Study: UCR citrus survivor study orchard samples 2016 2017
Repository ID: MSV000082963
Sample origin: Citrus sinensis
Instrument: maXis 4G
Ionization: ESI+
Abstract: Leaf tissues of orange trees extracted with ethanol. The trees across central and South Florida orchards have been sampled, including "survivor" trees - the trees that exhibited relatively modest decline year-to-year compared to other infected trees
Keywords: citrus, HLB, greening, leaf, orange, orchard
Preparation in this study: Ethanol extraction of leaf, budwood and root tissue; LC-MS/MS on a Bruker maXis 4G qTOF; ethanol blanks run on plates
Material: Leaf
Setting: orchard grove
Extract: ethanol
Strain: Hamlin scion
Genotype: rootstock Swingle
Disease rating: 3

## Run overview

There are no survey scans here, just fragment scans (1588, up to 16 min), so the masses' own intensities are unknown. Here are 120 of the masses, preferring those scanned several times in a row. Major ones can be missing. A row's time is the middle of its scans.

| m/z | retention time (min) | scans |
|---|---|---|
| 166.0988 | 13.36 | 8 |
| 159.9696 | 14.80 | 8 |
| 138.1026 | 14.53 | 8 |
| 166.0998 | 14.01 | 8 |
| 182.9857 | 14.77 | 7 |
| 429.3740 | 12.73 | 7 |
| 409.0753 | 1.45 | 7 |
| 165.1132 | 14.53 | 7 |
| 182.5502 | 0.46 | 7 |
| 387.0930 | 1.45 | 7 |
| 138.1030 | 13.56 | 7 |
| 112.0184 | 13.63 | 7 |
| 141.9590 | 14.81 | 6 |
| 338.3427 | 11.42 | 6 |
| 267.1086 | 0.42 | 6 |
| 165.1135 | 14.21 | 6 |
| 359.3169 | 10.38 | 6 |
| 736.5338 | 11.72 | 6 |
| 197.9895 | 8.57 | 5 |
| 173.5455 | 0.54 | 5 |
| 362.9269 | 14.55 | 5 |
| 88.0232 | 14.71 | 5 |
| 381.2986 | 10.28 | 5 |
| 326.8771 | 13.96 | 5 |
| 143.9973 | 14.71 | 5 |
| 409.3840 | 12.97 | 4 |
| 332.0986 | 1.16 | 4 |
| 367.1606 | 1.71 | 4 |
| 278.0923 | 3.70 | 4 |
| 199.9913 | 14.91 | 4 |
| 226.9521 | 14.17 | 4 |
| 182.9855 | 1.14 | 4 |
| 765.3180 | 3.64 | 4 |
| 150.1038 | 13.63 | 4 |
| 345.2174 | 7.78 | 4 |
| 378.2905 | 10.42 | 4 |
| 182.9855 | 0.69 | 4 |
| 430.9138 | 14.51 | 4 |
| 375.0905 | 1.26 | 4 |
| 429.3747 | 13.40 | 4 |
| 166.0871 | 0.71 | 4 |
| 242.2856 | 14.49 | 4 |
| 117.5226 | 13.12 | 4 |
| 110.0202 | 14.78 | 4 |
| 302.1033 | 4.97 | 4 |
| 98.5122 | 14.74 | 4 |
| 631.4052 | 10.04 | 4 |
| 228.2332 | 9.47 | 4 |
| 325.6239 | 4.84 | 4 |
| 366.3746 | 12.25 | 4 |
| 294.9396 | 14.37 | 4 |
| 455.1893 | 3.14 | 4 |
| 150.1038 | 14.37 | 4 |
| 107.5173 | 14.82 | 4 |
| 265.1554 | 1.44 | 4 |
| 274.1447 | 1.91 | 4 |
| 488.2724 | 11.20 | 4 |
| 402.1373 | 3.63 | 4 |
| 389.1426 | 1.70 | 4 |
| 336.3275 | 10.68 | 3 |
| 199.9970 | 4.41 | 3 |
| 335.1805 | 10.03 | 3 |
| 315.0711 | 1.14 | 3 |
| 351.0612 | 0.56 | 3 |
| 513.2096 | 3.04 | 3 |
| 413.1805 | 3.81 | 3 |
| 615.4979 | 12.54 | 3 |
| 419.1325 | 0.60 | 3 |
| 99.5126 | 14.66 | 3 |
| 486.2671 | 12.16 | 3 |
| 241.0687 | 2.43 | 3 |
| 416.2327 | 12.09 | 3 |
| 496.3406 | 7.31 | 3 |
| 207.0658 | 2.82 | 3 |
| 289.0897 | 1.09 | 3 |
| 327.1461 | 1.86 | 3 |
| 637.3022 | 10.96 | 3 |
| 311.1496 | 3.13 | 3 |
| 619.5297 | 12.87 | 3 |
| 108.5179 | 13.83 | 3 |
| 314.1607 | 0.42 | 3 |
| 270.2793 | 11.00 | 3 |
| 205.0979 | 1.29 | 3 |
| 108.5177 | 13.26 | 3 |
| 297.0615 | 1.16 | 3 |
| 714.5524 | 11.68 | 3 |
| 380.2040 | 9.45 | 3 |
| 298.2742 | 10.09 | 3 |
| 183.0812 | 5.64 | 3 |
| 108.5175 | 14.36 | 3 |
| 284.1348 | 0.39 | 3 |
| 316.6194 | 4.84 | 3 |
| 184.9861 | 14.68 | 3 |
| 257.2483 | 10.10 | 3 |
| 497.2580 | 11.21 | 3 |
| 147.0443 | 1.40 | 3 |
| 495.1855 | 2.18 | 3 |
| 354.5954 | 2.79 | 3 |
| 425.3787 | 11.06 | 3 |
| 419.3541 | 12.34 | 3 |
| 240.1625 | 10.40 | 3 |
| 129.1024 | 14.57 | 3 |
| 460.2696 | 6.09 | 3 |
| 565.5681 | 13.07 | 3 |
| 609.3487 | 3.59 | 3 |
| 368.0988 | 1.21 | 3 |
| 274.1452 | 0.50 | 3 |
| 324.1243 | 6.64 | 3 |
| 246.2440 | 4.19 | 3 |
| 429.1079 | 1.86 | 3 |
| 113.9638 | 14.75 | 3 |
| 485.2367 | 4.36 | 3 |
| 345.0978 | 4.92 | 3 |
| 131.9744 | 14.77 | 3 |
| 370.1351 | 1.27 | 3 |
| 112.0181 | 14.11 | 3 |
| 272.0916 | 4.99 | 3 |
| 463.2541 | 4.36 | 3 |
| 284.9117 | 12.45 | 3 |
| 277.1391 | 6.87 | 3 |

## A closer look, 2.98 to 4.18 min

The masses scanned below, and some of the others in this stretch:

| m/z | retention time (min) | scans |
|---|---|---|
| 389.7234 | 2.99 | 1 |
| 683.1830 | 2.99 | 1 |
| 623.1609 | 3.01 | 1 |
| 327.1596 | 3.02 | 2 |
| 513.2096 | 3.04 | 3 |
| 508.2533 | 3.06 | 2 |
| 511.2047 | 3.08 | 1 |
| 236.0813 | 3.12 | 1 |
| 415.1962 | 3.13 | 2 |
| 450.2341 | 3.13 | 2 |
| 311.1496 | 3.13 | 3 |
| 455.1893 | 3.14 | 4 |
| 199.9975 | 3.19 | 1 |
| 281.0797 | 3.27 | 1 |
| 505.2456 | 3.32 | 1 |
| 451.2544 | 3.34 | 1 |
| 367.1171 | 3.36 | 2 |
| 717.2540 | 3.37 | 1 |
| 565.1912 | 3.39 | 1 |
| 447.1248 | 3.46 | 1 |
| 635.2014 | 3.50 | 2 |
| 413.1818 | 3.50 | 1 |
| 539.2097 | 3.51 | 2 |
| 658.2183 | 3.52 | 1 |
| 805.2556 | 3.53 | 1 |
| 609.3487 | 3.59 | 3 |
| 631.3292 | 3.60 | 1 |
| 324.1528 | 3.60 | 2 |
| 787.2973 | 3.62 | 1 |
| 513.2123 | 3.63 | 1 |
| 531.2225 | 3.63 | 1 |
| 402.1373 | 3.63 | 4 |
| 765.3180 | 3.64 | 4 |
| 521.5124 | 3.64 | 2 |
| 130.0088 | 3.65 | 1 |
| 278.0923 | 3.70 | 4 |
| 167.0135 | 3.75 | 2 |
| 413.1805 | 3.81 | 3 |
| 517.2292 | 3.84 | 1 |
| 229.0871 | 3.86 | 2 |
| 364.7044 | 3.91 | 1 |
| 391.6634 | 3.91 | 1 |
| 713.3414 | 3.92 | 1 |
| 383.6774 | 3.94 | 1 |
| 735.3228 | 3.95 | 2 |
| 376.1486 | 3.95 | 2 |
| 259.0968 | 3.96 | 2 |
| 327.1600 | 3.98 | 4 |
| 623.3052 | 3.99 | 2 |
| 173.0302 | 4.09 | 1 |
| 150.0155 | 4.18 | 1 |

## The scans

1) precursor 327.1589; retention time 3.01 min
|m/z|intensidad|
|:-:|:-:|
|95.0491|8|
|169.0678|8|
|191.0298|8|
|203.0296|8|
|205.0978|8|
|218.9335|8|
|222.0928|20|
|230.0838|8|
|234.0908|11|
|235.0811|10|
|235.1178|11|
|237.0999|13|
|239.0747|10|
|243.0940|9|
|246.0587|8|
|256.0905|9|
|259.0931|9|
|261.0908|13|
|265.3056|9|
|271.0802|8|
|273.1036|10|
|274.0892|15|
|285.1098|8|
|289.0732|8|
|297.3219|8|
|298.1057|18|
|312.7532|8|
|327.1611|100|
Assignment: Best ion formula, uncertain: C20H23O4+. This scan alone may not settle the call.

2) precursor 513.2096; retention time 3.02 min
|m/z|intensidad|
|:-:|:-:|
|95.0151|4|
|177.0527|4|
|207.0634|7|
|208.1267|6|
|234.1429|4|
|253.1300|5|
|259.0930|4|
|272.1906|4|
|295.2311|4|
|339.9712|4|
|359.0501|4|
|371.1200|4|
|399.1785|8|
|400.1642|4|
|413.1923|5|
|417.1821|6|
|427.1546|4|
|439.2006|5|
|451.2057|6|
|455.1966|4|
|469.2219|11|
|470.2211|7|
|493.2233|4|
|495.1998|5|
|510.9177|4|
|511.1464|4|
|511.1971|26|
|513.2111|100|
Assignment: Best ion formula, uncertain: C26H34NaO9+. This scan alone may not settle the call.

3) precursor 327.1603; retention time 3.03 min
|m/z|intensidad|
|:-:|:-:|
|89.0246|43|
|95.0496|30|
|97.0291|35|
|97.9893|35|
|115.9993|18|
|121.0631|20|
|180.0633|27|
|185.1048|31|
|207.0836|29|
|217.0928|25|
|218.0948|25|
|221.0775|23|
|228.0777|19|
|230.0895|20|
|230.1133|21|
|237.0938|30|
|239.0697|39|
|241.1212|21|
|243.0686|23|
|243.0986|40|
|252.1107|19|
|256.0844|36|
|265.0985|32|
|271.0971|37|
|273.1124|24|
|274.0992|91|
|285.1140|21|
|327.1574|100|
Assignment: Best ion formula, uncertain: C20H23O4+. Much of the strong signal is not assigned to this ion.

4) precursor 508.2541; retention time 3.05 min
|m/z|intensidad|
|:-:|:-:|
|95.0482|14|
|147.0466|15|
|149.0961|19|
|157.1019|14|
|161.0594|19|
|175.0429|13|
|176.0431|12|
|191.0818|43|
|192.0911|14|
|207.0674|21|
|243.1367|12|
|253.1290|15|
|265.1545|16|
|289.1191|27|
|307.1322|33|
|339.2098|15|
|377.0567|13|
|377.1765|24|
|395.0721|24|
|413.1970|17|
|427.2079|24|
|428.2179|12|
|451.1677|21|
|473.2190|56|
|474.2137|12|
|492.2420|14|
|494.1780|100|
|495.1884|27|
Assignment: Best ion formula, uncertain: C26H38NO9+. This scan alone may not settle the call. Much of the strong signal is not assigned to this ion.

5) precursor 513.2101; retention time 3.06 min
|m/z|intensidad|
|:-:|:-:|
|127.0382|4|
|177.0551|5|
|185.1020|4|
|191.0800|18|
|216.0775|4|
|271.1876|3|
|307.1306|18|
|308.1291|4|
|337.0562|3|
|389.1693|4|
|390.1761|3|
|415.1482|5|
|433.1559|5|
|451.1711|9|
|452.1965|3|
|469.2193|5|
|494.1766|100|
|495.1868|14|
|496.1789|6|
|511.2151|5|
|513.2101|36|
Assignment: Best ion formula, uncertain: C26H34NaO9+. This scan alone may not settle the call. Much of the strong signal is not assigned to this ion.

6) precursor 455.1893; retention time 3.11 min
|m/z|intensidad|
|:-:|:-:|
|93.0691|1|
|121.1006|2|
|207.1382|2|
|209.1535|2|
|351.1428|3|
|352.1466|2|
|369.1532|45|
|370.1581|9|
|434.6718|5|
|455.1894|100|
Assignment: Best ion formula, uncertain: C20H32NaO10+.
Peak assignments:
  207.1382: C13H19O2+
  455.1894: precursor

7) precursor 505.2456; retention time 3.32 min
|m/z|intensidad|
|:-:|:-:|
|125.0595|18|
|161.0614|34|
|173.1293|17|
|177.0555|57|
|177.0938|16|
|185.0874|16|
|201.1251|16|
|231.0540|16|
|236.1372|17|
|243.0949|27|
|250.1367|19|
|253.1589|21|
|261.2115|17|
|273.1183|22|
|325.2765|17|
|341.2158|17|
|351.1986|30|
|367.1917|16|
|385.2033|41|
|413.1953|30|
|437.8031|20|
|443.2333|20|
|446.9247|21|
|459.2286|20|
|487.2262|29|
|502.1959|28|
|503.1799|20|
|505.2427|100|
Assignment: Best ion formula, uncertain: C27H37O9+. This scan alone may not settle the call.

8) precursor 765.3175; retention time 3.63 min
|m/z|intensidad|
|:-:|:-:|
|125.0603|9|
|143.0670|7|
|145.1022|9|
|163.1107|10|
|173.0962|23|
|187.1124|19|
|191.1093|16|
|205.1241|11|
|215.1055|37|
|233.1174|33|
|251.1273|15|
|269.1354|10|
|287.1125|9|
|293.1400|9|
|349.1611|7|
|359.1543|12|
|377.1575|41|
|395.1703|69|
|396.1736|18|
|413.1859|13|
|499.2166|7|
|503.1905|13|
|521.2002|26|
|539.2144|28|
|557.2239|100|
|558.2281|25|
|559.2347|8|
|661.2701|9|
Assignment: Best ion formula, uncertain: C34H53O19+.
Peak assignments:
  125.0603: C7H9O2+
  145.1022: C11H13+
  163.1107: C11H15O+
  173.0962: C12H13O+
  187.1124: C13H15O+
  215.1055: C14H15O2+
  233.1174: C14H17O3+
  251.1273: C14H19O4+
  287.1125: C13H19O7+
  293.1400: C16H21O5+
  359.1543: C13H27O11+
  377.1575: C20H25O7+
  395.1703: C20H27O8+
  413.1859: C31H25O+
  499.2166: C24H35O11+
  559.2347: C26H39O13+
  661.2701: C30H45O16+

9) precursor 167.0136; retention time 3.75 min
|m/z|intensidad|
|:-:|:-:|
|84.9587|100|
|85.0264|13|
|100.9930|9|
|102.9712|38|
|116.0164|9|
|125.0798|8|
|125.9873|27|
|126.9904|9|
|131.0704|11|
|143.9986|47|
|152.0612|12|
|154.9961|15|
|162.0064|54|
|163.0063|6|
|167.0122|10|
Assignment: Reads as manganese adduct ion (MnC6H10NO+).

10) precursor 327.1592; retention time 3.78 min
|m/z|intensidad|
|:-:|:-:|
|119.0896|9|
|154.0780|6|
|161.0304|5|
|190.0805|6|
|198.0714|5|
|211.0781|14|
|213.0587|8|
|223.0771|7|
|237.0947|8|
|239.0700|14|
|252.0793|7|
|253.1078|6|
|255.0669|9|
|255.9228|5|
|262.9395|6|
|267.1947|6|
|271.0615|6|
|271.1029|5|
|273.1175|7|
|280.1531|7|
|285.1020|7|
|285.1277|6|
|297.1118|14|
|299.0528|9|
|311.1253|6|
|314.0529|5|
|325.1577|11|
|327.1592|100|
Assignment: Best ion formula, uncertain: C20H23O4+.

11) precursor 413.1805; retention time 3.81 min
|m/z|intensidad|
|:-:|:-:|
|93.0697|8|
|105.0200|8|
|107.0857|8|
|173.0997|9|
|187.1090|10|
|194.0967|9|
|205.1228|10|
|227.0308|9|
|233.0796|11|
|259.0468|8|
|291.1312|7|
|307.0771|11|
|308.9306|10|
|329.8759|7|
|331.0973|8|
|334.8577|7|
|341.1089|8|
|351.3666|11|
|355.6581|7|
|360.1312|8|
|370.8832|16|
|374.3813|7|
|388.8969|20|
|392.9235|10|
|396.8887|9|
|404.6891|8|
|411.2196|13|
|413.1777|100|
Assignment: Best ion formula, uncertain: C20H29O9+. This scan alone may not settle the call.

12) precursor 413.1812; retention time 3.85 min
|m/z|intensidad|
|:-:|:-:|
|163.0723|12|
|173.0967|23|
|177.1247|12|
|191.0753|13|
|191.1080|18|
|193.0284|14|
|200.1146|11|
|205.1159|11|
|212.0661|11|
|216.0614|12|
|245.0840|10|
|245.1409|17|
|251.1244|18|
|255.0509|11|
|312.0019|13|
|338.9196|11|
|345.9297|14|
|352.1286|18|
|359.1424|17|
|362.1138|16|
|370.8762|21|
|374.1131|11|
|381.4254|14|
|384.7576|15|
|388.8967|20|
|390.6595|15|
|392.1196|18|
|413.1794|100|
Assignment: Best ion formula, uncertain: C20H29O9+. This scan alone may not settle the call. Much of the strong signal is not assigned to this ion.

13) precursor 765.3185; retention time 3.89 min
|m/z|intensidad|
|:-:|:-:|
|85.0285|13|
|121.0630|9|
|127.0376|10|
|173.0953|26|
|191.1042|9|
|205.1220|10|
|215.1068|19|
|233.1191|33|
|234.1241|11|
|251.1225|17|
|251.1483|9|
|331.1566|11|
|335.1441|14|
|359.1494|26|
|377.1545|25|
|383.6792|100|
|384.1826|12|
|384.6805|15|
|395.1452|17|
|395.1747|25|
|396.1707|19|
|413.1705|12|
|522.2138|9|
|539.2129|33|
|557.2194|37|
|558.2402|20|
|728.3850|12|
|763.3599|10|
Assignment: Small ions: 85.0285 C4H5O2+. No confident formula. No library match.

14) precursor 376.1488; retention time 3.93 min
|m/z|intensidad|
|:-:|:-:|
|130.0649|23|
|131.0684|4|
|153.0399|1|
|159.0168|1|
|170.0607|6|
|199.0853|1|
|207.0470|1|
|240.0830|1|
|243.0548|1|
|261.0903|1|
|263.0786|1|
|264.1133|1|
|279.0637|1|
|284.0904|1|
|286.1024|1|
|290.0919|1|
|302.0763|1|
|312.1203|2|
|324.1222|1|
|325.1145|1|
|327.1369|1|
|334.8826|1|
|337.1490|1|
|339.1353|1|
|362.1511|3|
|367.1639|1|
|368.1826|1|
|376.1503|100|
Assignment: Ion C18H22N3O6+, likely [M+H]+ of C18H21N3O6; structure open. This scan alone may not settle the call.
Chance of each structure for C18H21N3O6 [M+H]+:
  CC(NC(=O)CCC(NC(=O)Cc1c[nH]c2ccccc12)C(=O)O)C(=O)O (in silico): 0.08
  CCOC(=O)C(NC(=O)C(Cc1c[nH]c2ccccc12)=NO)C(=O)OCC: 0.03
  other: 0.89
Peak assignments:
  130.0649: C9H8N+
  153.0399: C4H9O6+
  170.0607: C11H8NO+
  199.0853: C12H11N2O+
  279.0637: C17H11O4+
  284.0904: C16H14NO4+ (C2H8N2O2 lost)
  286.1024: C11H16N3O6+ (C7H6 lost)
  302.0763: C14H12N3O5+ (C4H10O lost)
  376.1503: precursor

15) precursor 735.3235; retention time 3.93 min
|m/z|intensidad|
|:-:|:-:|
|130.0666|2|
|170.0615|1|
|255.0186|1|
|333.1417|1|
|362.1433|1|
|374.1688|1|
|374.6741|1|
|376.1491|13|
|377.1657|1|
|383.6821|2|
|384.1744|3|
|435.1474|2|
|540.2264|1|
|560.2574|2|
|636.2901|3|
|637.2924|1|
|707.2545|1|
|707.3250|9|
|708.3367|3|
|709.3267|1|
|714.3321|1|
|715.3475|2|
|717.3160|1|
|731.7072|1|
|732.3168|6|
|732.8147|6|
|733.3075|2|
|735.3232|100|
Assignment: Tentatively Citrusin II, CC1NC(=O)C2CCCN2C(=O)CNC(=O)CNC(=O)C(Cc2c[nH]c3ccccc23)NC(=O)C(Cc2ccccc2)NC(=O)C2CCCN2C1=O or a related isomer (C37H44N8O7, [M+Na]+). This scan alone may not settle the call.
Peak assignments:
  707.3250: C36H44N8NaO6+ (CO lost)
  717.3160: C37H42N8NaO6+ (H2O lost)
  735.3232: precursor

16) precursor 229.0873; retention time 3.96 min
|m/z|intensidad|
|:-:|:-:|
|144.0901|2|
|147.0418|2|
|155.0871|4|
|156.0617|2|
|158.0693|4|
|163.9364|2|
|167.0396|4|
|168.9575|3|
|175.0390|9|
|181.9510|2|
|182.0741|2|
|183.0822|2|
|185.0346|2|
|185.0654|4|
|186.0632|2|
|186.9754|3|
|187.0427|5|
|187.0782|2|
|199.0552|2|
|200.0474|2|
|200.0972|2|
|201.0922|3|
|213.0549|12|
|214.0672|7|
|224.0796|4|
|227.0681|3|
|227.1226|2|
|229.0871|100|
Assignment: Best ion formula, uncertain: C14H13O3+.

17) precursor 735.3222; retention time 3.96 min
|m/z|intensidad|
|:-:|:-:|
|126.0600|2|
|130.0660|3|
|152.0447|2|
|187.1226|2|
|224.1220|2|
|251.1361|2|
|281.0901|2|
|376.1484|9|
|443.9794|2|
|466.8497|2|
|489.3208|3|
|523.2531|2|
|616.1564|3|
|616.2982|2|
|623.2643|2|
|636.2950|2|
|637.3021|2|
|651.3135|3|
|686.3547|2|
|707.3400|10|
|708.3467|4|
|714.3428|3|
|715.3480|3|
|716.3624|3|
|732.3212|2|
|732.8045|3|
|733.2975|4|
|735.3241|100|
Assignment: Best ion formula, uncertain: C37H44N8NaO7+. This scan alone may not settle the call.

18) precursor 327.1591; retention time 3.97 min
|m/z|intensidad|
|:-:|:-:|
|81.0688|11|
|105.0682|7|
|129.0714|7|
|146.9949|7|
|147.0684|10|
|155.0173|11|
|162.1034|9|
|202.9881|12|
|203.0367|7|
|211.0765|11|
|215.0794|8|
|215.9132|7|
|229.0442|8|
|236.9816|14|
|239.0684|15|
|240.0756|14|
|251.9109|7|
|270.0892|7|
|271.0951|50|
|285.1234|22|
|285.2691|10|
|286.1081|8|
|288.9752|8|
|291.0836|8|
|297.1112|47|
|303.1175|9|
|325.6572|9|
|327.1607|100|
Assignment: Best ion formula, uncertain: C20H23O4+.

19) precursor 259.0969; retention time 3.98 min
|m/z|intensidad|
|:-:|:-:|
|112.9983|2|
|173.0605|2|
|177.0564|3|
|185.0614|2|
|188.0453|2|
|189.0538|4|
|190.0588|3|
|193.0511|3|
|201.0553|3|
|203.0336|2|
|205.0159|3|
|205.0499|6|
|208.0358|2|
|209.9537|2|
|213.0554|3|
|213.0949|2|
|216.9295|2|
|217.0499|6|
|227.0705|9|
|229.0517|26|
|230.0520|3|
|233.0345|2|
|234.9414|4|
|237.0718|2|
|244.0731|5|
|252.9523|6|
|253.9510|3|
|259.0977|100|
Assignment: Ion formula C15H15O4+; adduct and structure open.

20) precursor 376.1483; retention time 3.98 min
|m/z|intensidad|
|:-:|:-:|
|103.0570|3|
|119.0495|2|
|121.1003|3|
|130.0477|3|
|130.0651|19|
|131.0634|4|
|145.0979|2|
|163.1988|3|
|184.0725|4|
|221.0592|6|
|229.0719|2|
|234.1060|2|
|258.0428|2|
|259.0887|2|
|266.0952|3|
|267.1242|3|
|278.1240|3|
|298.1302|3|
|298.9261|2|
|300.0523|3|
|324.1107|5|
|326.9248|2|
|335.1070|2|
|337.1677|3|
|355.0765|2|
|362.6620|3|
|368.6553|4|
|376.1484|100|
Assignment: Ion C18H22N3O6+, likely [M+H]+ of C18H21N3O6; structure open. This scan alone may not settle the call.
Chance of each structure for C18H21N3O6 [M+H]+:
  CC(NC(=O)CCC(NC(=O)Cc1c[nH]c2ccccc12)C(=O)O)C(=O)O (in silico): 0.07
  CCOC(=O)C(NC(=O)C(Cc1c[nH]c2ccccc12)=NO)C(=O)OCC: 0.03
  other: 0.90
Peak assignments:
  119.0495: C8H7O+
  121.1003: C9H13+
  130.0651: C9H8N+
  145.0979: C6H13N2O2+
  221.0592: C15H9O2+
  229.0719: C10H13O6+
  234.1060: C8H16N3O5+
  267.1242: C14H19O5+
  376.1484: precursor

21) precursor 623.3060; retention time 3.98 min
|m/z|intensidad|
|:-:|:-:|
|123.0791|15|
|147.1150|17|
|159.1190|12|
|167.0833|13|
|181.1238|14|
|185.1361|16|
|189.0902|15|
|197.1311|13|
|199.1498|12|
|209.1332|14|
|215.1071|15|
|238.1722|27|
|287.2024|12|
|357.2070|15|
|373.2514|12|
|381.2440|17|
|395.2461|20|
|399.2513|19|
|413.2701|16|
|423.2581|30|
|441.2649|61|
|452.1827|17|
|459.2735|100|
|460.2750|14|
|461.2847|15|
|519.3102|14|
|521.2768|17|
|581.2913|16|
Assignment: Best ion formula, uncertain: C32H47O12+.
Peak assignments:
  123.0791: C8H11O+
  189.0902: C12H13O2+
  197.1311: C15H17+
  209.1332: C16H17+
  215.1071: C14H15O2+
  287.2024: C19H27O2+
  357.2070: C22H29O4+
  381.2440: C25H33O3+
  399.2513: C25H35O4+
  413.2701: C26H37O4+
  423.2581: C20H39O9+
  459.2735: C27H39O6+
  521.2768: C28H41O9+
  581.2913: C30H45O11+ (C2H2O lost)

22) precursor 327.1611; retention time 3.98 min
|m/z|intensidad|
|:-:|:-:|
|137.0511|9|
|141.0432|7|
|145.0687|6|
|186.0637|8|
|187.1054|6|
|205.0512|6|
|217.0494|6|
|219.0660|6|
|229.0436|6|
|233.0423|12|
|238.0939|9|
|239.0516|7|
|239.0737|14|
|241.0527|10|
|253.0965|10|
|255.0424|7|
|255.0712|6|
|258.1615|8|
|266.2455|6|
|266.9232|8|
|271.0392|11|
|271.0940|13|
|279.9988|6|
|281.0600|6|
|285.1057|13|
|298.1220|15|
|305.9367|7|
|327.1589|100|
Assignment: Best ion formula, uncertain: C20H23O4+. This scan alone may not settle the call.

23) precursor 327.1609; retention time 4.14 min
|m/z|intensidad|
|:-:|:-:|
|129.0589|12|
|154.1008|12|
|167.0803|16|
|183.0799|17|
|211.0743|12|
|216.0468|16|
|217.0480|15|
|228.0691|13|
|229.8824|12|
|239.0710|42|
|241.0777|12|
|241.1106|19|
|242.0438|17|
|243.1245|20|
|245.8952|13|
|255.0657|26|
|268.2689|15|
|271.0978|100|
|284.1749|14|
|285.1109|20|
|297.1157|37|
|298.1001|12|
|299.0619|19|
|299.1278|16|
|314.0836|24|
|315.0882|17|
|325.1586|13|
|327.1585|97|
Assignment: Ion formula C20H23O4+; adduct and structure open. This scan alone may not settle the call. Much of the strong signal is not assigned to this ion.

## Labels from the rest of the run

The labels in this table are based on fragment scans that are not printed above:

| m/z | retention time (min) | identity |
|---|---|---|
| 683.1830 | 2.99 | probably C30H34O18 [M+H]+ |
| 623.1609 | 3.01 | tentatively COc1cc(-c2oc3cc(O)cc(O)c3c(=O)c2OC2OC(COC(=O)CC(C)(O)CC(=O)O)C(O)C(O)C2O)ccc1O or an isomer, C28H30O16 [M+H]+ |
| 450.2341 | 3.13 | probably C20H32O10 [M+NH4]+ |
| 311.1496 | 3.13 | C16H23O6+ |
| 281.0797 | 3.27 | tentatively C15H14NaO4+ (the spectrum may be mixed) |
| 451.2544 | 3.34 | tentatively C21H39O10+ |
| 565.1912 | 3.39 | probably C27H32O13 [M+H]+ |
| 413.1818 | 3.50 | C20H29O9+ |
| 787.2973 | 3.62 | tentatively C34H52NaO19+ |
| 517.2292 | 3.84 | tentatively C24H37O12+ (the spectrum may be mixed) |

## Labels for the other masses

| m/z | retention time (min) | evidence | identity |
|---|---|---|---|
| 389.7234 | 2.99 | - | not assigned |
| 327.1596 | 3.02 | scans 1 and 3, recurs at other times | tentatively C20H23O4+ (perhaps background, or a peak's tail) |
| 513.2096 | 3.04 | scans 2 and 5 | tentatively C26H34NaO9+ |
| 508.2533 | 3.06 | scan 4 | tentatively C26H38NO9+ (the spectrum may be mixed) |
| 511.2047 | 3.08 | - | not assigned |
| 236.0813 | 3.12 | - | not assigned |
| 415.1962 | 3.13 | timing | probably [M+H-H2O]+ of the molecule that gives 450.2341 (C20H32O10) |
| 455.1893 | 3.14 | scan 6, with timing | probably [M+Na]+ of the molecule that gives 450.2341 (C20H32O10) |
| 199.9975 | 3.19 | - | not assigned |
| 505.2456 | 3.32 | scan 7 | tentatively C27H37O9+ |
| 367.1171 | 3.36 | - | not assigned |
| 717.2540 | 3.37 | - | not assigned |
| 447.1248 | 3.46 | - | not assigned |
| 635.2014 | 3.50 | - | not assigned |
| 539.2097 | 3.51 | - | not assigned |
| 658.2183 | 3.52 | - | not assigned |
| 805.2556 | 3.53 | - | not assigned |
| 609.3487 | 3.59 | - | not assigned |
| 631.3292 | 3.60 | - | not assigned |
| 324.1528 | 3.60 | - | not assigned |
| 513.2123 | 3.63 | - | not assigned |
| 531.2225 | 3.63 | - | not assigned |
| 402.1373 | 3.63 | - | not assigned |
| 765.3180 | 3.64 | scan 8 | tentatively C34H53O19+ |
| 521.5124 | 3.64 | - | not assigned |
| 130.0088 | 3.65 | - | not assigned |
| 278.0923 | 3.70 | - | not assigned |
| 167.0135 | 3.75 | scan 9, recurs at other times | probably a manganese adduct ion (perhaps background, or a peak's tail) |
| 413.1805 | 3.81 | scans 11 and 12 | tentatively C20H29O9+ |
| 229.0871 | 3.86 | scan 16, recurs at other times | tentatively C14H13O3+ (perhaps background, or a peak's tail) |
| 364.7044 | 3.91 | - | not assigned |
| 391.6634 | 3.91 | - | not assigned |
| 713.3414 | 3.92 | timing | probably [M+H]+ of the molecule that gives 735.3228 (tentatively Citrusin II or an isomer) |
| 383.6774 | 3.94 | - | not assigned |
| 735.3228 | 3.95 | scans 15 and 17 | tentatively Citrusin II or an isomer, C37H44N8O7 [M+Na]+ |
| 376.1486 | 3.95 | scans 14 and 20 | probably C18H21N3O6 [M+H]+ |
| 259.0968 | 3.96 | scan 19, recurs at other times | probably C15H15O4+ (perhaps background, or a peak's tail) |
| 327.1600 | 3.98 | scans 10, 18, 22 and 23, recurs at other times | tentatively C20H23O4+ (perhaps background, or a peak's tail) |
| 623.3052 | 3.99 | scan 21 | tentatively C32H47O12+ |
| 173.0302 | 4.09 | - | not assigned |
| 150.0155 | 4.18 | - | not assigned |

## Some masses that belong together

- At 3.13 min, 3 masses probably come from one molecule, C20H32O10: 450.2341 [M+NH4]+, 455.1893 [M+Na]+ and 415.1962 [M+H-H2O]+.
- At 3.95 min, 2 masses probably come from one molecule, tentatively Citrusin II or an isomer (C37H44N8O7): 735.3228 [M+Na]+ and 713.3414 [M+H]+.